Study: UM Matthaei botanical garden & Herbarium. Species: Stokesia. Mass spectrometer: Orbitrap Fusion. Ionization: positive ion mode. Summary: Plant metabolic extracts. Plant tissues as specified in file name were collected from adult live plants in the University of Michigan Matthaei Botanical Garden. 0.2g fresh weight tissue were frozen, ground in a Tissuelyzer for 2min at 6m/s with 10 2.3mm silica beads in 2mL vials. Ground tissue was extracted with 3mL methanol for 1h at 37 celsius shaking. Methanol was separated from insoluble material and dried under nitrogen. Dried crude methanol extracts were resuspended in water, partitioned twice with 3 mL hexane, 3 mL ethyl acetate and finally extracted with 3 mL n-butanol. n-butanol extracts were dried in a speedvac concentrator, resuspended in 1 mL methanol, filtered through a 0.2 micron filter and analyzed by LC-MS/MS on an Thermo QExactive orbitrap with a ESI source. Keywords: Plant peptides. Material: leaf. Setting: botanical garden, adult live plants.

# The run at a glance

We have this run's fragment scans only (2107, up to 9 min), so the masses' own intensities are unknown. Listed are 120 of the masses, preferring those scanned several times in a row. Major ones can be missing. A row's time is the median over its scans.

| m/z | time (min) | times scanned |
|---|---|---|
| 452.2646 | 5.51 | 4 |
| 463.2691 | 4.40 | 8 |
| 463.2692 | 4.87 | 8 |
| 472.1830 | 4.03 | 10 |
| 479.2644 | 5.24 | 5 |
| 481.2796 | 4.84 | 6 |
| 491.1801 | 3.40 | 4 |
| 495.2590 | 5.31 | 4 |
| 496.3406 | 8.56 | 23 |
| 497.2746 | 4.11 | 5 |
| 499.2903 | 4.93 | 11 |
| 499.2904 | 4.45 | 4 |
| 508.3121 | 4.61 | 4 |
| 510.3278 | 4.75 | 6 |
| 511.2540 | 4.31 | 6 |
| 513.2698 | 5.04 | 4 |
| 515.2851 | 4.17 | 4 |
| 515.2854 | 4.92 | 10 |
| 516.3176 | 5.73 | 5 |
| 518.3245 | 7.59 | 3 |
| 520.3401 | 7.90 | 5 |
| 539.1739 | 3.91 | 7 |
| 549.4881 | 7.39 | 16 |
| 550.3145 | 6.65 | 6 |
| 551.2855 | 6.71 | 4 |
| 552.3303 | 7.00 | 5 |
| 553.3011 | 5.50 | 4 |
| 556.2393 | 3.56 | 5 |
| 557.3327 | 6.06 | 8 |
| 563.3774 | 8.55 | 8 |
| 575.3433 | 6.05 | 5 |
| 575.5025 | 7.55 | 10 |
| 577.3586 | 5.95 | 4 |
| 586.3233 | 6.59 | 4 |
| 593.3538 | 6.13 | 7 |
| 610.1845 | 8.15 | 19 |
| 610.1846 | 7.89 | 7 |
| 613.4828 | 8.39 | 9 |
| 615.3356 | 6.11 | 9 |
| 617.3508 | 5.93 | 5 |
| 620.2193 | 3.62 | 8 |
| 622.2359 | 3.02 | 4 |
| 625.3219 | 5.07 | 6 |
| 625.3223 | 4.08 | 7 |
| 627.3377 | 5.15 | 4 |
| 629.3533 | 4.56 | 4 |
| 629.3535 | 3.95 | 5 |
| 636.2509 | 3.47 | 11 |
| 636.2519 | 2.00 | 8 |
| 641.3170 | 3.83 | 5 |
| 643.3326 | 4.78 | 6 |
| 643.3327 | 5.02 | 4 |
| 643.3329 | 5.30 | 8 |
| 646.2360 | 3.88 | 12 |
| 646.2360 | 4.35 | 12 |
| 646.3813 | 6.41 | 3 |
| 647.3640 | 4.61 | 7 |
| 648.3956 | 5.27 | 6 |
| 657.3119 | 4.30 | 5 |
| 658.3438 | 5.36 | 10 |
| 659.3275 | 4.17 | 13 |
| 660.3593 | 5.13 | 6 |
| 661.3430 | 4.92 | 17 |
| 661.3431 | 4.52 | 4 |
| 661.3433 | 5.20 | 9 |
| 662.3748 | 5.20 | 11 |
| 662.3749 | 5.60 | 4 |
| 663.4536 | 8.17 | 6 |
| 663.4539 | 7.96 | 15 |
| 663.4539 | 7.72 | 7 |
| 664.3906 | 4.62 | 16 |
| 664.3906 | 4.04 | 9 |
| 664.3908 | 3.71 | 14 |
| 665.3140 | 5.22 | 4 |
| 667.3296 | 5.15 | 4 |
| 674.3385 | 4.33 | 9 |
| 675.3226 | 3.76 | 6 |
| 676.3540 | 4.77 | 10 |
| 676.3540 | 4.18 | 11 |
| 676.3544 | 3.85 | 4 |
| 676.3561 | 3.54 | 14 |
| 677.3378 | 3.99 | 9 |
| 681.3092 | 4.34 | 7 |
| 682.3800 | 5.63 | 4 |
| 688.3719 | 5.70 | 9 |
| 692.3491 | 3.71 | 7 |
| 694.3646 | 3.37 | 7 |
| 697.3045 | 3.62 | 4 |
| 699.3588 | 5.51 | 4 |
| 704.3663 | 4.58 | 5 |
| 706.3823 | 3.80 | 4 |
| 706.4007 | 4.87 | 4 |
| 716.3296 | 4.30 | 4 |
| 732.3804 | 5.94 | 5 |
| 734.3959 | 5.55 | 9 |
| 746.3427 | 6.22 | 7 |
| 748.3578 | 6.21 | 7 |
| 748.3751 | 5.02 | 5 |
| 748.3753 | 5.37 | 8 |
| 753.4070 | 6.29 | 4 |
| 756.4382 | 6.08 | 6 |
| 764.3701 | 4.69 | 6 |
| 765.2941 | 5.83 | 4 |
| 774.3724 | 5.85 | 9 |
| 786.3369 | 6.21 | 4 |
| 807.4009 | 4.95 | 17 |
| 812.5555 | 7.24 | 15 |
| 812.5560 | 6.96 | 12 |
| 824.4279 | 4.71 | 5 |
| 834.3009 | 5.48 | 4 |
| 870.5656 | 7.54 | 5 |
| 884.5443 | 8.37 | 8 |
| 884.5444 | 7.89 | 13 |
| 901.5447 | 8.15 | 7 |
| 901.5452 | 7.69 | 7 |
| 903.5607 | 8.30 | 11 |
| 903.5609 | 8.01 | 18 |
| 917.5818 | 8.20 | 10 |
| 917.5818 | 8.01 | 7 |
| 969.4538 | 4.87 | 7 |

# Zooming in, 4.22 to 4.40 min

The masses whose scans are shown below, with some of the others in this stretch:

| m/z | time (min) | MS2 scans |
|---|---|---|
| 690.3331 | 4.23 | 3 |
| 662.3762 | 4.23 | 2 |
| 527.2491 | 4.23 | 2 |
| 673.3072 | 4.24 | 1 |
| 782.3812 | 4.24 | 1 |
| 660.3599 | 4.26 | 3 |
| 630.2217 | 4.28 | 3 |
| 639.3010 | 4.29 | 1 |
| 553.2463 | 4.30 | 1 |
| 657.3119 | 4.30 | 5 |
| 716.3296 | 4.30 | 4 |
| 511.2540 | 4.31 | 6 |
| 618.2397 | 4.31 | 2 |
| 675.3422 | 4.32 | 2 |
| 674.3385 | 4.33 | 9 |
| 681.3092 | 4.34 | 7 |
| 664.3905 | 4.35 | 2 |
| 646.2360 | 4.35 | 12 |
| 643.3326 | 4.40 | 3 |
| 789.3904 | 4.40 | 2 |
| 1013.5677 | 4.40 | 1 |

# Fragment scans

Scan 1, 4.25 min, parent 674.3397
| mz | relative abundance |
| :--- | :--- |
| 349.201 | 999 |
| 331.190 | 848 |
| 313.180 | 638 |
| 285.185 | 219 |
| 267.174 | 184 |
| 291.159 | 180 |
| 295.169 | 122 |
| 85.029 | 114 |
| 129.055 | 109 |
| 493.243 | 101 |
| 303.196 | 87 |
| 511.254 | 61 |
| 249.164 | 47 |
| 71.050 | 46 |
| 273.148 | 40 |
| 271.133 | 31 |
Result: Ion C32H52NO14+, likely [M+NH4]+ of C32H48O14; structure open. Estimated probability 0.98.
Fragment ions:
71.050 C4H7O+
85.029 C4H5O2+
129.055 C6H9O3+
249.164 C19H21+
267.174 C19H23O+
285.185 C19H25O2+
291.159 C17H23O4+
295.169 C20H23O2+
303.196 C19H27O3+
313.180 C20H25O3+
331.190 C20H27O4+
349.201 C20H29O5+
493.243 C26H37O9+ loss of C6H15NO5
511.254 C26H39O10+ loss of C6H13NO4

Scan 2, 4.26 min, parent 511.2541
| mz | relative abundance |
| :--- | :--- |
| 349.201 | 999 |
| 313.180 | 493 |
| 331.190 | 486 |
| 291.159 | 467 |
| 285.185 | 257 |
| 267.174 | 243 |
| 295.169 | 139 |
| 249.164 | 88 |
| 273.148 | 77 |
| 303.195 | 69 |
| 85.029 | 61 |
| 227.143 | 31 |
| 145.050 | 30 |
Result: Composition C26H39O10+; not identified further. Estimated probability 0.99.
Fragment ions:
85.029 C4H5O2+
249.164 C19H21+
267.174 C19H23O+
273.148 C17H21O3+
285.185 C19H25O2+
291.159 C17H23O4+
303.195 C19H27O3+
313.180 C20H25O3+ loss of C6H14O7
331.190 C20H27O4+ loss of C6H12O6
349.201 C20H29O5+ loss of C6H10O5

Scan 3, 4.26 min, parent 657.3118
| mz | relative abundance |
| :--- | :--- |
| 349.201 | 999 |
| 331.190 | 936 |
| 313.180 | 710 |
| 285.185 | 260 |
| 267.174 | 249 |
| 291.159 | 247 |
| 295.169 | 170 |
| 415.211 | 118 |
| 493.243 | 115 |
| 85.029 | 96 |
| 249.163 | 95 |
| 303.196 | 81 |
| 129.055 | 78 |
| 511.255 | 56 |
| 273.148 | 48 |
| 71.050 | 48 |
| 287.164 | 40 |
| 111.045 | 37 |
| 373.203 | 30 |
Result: Elutes with scan 1, and together they fit one molecule, C32H48O14, as [M+NH4]+ there and [M+H]+ here. That would make the ion C32H49O14+.
Fragment ions:
71.050 C4H7O+
85.029 C4H5O2+
129.055 C6H9O3+
249.163 C19H21+
267.174 C19H23O+
273.148 C17H21O3+
285.185 C19H25O2+
291.159 C17H23O4+
295.169 C20H23O2+
303.196 C19H27O3+
313.180 C20H25O3+
331.190 C20H27O4+
349.201 C20H29O5+
415.211 C24H31O6+
493.243 C26H37O9+ loss of C6H12O5
511.255 C26H39O10+ loss of C6H10O4

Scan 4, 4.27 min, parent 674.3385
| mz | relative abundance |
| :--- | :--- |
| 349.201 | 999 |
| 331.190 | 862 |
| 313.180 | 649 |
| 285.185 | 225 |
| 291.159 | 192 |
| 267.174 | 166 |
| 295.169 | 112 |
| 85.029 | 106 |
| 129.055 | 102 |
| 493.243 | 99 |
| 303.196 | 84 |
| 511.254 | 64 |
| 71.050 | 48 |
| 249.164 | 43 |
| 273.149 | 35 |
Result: Ion C32H52NO14+, likely [M+NH4]+ of C32H48O14; structure open. Estimated probability 0.98.
Fragment ions:
71.050 C4H7O+
85.029 C4H5O2+
129.055 C6H9O3+
249.164 C19H21+
267.174 C19H23O+
285.185 C19H25O2+
291.159 C17H23O4+
295.169 C20H23O2+
303.196 C19H27O3+
313.180 C20H25O3+
331.190 C20H27O4+
349.201 C20H29O5+
493.243 C26H37O9+ loss of C6H15NO5
511.254 C26H39O10+ loss of C6H13NO4

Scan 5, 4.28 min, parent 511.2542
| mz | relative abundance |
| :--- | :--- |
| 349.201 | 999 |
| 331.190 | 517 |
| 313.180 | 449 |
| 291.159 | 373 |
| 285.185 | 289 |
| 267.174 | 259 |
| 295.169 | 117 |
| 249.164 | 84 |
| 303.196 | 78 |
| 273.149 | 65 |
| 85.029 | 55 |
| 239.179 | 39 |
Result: Composition C26H39O10+; not identified further. Estimated probability 0.99.
Fragment ions:
85.029 C4H5O2+
249.164 C19H21+
267.174 C19H23O+
273.149 C17H21O3+
285.185 C19H25O2+
291.159 C17H23O4+
303.196 C19H27O3+
313.180 C20H25O3+ loss of C6H14O7
331.190 C20H27O4+ loss of C6H12O6
349.201 C20H29O5+ loss of C6H10O5

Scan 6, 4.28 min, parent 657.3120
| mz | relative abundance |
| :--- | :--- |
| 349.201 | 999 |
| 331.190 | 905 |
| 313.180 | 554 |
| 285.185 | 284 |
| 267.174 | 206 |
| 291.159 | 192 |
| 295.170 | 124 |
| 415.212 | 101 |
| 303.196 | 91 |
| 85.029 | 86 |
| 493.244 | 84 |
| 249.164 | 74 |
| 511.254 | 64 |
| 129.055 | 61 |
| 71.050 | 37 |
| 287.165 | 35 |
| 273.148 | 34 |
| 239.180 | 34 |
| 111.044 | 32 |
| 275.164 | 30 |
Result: Elutes with scan 1, and together they fit one molecule, C32H48O14, as [M+NH4]+ there and [M+H]+ here. That would make the ion C32H49O14+.
Fragment ions:
85.029 C4H5O2+
129.055 C6H9O3+
249.164 C19H21+
267.174 C19H23O+
285.185 C19H25O2+
291.159 C17H23O4+
295.170 C20H23O2+
303.196 C19H27O3+
313.180 C20H25O3+
331.190 C20H27O4+
349.201 C20H29O5+
415.212 C24H31O6+
493.244 C26H37O9+ loss of C6H12O5
511.254 C26H39O10+ loss of C6H10O4

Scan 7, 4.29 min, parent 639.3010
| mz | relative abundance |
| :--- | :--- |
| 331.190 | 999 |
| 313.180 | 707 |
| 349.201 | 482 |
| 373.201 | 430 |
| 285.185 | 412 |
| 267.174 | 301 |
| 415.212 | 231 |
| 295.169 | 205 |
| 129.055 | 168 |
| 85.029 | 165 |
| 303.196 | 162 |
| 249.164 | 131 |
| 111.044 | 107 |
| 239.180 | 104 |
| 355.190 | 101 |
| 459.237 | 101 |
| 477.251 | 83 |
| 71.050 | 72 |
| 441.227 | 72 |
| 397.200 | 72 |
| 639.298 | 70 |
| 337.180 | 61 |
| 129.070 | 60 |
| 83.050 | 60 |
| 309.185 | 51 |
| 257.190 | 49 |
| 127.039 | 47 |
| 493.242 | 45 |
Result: Ion C32H47O13+, likely [M+H]+ of C32H46O13; structure open. Estimated probability 0.74.
Fragment ions:
71.050 C4H7O+
83.050 C5H7O+
85.029 C4H5O2+
111.044 C6H7O2+
127.039 C6H7O3+
129.055 C6H9O3+
129.070 C10H9+
239.180 C18H23+
249.164 C19H21+
257.190 C18H25O+
267.174 C19H23O+
285.185 C19H25O2+
295.169 C20H23O2+
303.196 C19H27O3+
309.185 C21H25O2+
313.180 C20H25O3+
331.190 C20H27O4+
337.180 C22H25O3+
349.201 C20H29O5+
355.190 C22H27O4+
373.201 C22H29O5+
397.200 C24H29O5+
415.212 C24H31O6+
441.227 C26H33O6+ loss of C6H14O7
459.237 C26H35O7+ loss of C6H12O6
477.251 C26H37O8+ loss of C6H10O5
493.242 C26H37O9+ loss of C6H10O4
639.298 precursor

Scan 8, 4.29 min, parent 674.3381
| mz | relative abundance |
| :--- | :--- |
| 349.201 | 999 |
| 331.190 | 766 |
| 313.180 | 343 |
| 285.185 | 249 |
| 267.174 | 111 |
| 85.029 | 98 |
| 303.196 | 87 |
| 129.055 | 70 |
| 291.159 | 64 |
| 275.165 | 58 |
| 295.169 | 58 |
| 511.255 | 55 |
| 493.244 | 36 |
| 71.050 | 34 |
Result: Ion C32H52NO14+, likely [M+NH4]+ of C32H48O14; structure open. Estimated probability 0.99.
Fragment ions:
85.029 C4H5O2+
129.055 C6H9O3+
267.174 C19H23O+
275.165 C17H23O3+
285.185 C19H25O2+
291.159 C17H23O4+
295.169 C20H23O2+
303.196 C19H27O3+
313.180 C20H25O3+
331.190 C20H27O4+
349.201 C20H29O5+
511.255 C26H39O10+ loss of C6H13NO4

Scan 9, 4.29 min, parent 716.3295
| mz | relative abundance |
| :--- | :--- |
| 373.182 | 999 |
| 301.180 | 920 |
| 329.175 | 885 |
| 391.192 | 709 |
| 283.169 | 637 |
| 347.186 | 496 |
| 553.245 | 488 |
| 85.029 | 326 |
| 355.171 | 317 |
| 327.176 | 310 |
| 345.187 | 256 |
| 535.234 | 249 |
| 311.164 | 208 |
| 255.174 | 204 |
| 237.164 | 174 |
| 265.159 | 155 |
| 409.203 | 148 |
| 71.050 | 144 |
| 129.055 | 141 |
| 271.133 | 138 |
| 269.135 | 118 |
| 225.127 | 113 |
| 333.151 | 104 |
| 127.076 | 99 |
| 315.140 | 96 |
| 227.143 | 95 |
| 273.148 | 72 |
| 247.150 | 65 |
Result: Low-mass fragments fit 127.076 C7H11O2+, 85.029 C4H5O2+, 71.050 C4H7O+. No confident formula. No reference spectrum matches.

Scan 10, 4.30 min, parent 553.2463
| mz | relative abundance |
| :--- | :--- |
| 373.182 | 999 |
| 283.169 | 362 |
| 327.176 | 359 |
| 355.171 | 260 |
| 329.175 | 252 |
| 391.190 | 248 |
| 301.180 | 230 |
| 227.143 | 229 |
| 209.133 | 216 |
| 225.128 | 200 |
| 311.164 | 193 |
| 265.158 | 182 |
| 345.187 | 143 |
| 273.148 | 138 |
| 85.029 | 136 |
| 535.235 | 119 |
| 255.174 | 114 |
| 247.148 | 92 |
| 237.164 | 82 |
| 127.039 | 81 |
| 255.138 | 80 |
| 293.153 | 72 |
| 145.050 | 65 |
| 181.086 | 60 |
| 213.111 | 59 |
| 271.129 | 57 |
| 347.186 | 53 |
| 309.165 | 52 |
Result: Precursor loses H2O to 535.235, C6H12O6 to 373.182. Low-mass fragments fit 127.039 C6H7O3+, 85.029 C4H5O2+. Formula candidates: C28H41O9S+ 0.18. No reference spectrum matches.

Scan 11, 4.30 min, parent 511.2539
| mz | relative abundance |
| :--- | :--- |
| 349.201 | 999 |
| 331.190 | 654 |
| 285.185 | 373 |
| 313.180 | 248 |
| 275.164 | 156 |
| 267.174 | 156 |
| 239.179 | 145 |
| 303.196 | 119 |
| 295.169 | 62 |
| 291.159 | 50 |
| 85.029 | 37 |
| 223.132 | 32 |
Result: Ion C26H39O10+, likely [M+H]+ of C26H38O10; structure open. Estimated probability 0.85.
Fragment ions:
239.179 C18H23+
267.174 C19H23O+
275.164 C17H23O3+
285.185 C19H25O2+
291.159 C17H23O4+
303.196 C19H27O3+
313.180 C20H25O3+ loss of C6H14O7
331.190 C20H27O4+ loss of C6H12O6
349.201 C20H29O5+ loss of C6H10O5

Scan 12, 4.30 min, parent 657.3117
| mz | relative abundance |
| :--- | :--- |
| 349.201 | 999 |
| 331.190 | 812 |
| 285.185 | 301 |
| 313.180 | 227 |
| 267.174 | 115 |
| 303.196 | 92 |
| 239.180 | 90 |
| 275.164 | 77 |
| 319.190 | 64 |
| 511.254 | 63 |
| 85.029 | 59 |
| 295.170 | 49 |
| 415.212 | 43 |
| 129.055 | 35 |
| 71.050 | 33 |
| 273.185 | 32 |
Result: Elutes with scan 1, and the two masses fit one molecule, C32H48O14, as [M+NH4]+ there and [M+H]+ here. The ion is then C32H49O14+.
Fragment ions:
85.029 C4H5O2+
239.180 C18H23+
267.174 C19H23O+
275.164 C17H23O3+
285.185 C19H25O2+
295.170 C20H23O2+
303.196 C19H27O3+
313.180 C20H25O3+
319.190 C19H27O4+
331.190 C20H27O4+
349.201 C20H29O5+
415.212 C24H31O6+
511.254 C26H39O10+ loss of C6H10O4

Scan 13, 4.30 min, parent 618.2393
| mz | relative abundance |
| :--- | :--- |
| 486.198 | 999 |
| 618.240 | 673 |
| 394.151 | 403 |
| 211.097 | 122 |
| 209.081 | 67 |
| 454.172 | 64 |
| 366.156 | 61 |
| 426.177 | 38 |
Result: Precursor ion composition C27H40NO15+; no structure assigned.
Fragment ions:
209.081 C11H13O4+
211.097 C11H15O4+
366.156 C18H24NO7+
394.151 C19H24NO8+
454.172 C21H28NO10+ loss of C6H12O5
486.198 C22H32NO11+ loss of C5H8O4
618.240 precursor

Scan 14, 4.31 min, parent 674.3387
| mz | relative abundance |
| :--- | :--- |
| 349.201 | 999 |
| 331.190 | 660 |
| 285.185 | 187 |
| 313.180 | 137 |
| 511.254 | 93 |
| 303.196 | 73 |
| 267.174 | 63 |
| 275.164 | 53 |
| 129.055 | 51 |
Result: Ion C32H52NO14+, likely [M+NH4]+ of C32H48O14; structure open. Estimated probability 0.97.
Fragment ions:
129.055 C6H9O3+
267.174 C19H23O+
275.164 C17H23O3+
285.185 C19H25O2+
303.196 C19H27O3+
313.180 C20H25O3+
331.190 C20H27O4+
349.201 C20H29O5+
511.254 C26H39O10+ loss of C6H13NO4

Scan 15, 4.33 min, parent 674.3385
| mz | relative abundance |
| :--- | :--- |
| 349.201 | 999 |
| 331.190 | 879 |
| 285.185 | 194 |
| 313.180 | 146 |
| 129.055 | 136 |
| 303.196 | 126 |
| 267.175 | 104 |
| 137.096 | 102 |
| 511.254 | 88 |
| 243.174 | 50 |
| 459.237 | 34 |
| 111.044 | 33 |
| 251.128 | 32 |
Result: Ion C32H52NO14+, likely [M+NH4]+ of C32H48O14; structure open. Estimated probability 0.96.
Fragment ions:
129.055 C6H9O3+
137.096 C9H13O+
243.174 C17H23O+
267.175 C19H23O+
285.185 C19H25O2+
303.196 C19H27O3+
313.180 C20H25O3+
331.190 C20H27O4+
349.201 C20H29O5+
511.254 C26H39O10+ loss of C6H13NO4

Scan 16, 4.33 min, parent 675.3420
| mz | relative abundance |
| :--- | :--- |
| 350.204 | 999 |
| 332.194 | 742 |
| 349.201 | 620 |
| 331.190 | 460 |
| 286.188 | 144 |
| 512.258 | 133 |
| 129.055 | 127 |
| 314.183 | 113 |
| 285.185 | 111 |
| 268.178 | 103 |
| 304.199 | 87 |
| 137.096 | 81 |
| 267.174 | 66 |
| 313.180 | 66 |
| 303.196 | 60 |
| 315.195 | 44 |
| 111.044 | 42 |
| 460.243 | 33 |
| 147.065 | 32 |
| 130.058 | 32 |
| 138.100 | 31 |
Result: Ion C32H52NO14+, likely [M+NH4]+ of C32H48O14; structure open. The selected precursor is its M+1 isotope peak. Estimated probability 0.92.

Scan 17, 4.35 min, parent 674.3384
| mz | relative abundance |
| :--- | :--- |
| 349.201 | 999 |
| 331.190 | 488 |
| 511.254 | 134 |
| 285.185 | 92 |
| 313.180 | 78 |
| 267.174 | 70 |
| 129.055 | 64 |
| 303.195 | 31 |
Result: Ion C32H52NO14+, likely [M+NH4]+ of C32H48O14; structure open. Estimated probability 0.97.
Fragment ions:
129.055 C6H9O3+
267.174 C19H23O+
285.185 C19H25O2+
313.180 C20H25O3+
331.190 C20H27O4+
349.201 C20H29O5+
511.254 C26H39O10+ loss of C6H13NO4

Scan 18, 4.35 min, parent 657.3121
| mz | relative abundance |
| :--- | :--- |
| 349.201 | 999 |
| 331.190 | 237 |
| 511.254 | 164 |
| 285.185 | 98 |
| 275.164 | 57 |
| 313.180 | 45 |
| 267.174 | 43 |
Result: Appears at about the same time as scan 1, and together they fit one molecule, C32H48O14, as [M+NH4]+ there and [M+H]+ here. The ion is then C32H49O14+.
Fragment ions:
267.174 C19H23O+
275.164 C17H23O3+
285.185 C19H25O2+
313.180 C20H25O3+
331.190 C20H27O4+
349.201 C20H29O5+
511.254 C26H39O10+ loss of C6H10O4

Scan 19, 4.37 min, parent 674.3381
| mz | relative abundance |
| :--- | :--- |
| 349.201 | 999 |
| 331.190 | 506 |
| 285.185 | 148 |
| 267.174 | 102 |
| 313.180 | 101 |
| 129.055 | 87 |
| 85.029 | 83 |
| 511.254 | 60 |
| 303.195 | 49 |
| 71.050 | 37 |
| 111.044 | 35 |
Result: Ion C32H52NO14+, likely [M+NH4]+ of C32H48O14; structure open. Estimated probability 0.99.
Fragment ions:
85.029 C4H5O2+
129.055 C6H9O3+
267.174 C19H23O+
285.185 C19H25O2+
303.195 C19H27O3+
313.180 C20H25O3+
331.190 C20H27O4+
349.201 C20H29O5+
511.254 C26H39O10+ loss of C6H13NO4

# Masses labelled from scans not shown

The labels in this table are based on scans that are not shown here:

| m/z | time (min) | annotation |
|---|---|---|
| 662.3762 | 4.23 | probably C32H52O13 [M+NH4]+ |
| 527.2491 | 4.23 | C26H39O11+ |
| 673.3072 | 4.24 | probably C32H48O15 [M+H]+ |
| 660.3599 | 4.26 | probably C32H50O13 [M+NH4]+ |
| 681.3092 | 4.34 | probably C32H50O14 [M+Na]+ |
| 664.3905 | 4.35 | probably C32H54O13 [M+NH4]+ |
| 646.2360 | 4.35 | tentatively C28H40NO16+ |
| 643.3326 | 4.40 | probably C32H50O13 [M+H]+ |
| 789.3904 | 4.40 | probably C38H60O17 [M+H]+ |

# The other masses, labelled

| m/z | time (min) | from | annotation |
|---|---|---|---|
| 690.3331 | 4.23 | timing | probably [M+NH4]+ of the molecule that gives 673.3072 (C32H48O15) |
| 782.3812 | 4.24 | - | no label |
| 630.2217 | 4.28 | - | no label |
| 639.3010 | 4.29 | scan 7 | probably C32H46O13 [M+H]+ |
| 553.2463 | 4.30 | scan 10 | no label |
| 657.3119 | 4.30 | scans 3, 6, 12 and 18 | probably C32H48O14 [M+H]+ |
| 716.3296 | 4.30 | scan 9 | no label |
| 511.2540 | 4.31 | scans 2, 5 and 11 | probably C26H38O10 [M+H]+ |
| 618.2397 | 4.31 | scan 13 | C27H40NO15+ |
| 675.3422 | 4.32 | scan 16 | perhaps an isotope peak of C32H52NO14+ |
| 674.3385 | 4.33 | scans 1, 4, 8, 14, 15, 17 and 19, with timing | probably [M+NH4]+ of the molecule that gives 657.3119 (C32H48O14) |
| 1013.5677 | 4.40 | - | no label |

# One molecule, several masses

- At 4.24 min, 2 masses probably come from one molecule, C32H48O15: 673.3072 [M+H]+ and 690.3331 [M+NH4]+.
- At 4.30 min, 2 masses probably come from one molecule, C32H48O14: 657.3119 [M+H]+ and 674.3385 [M+NH4]+.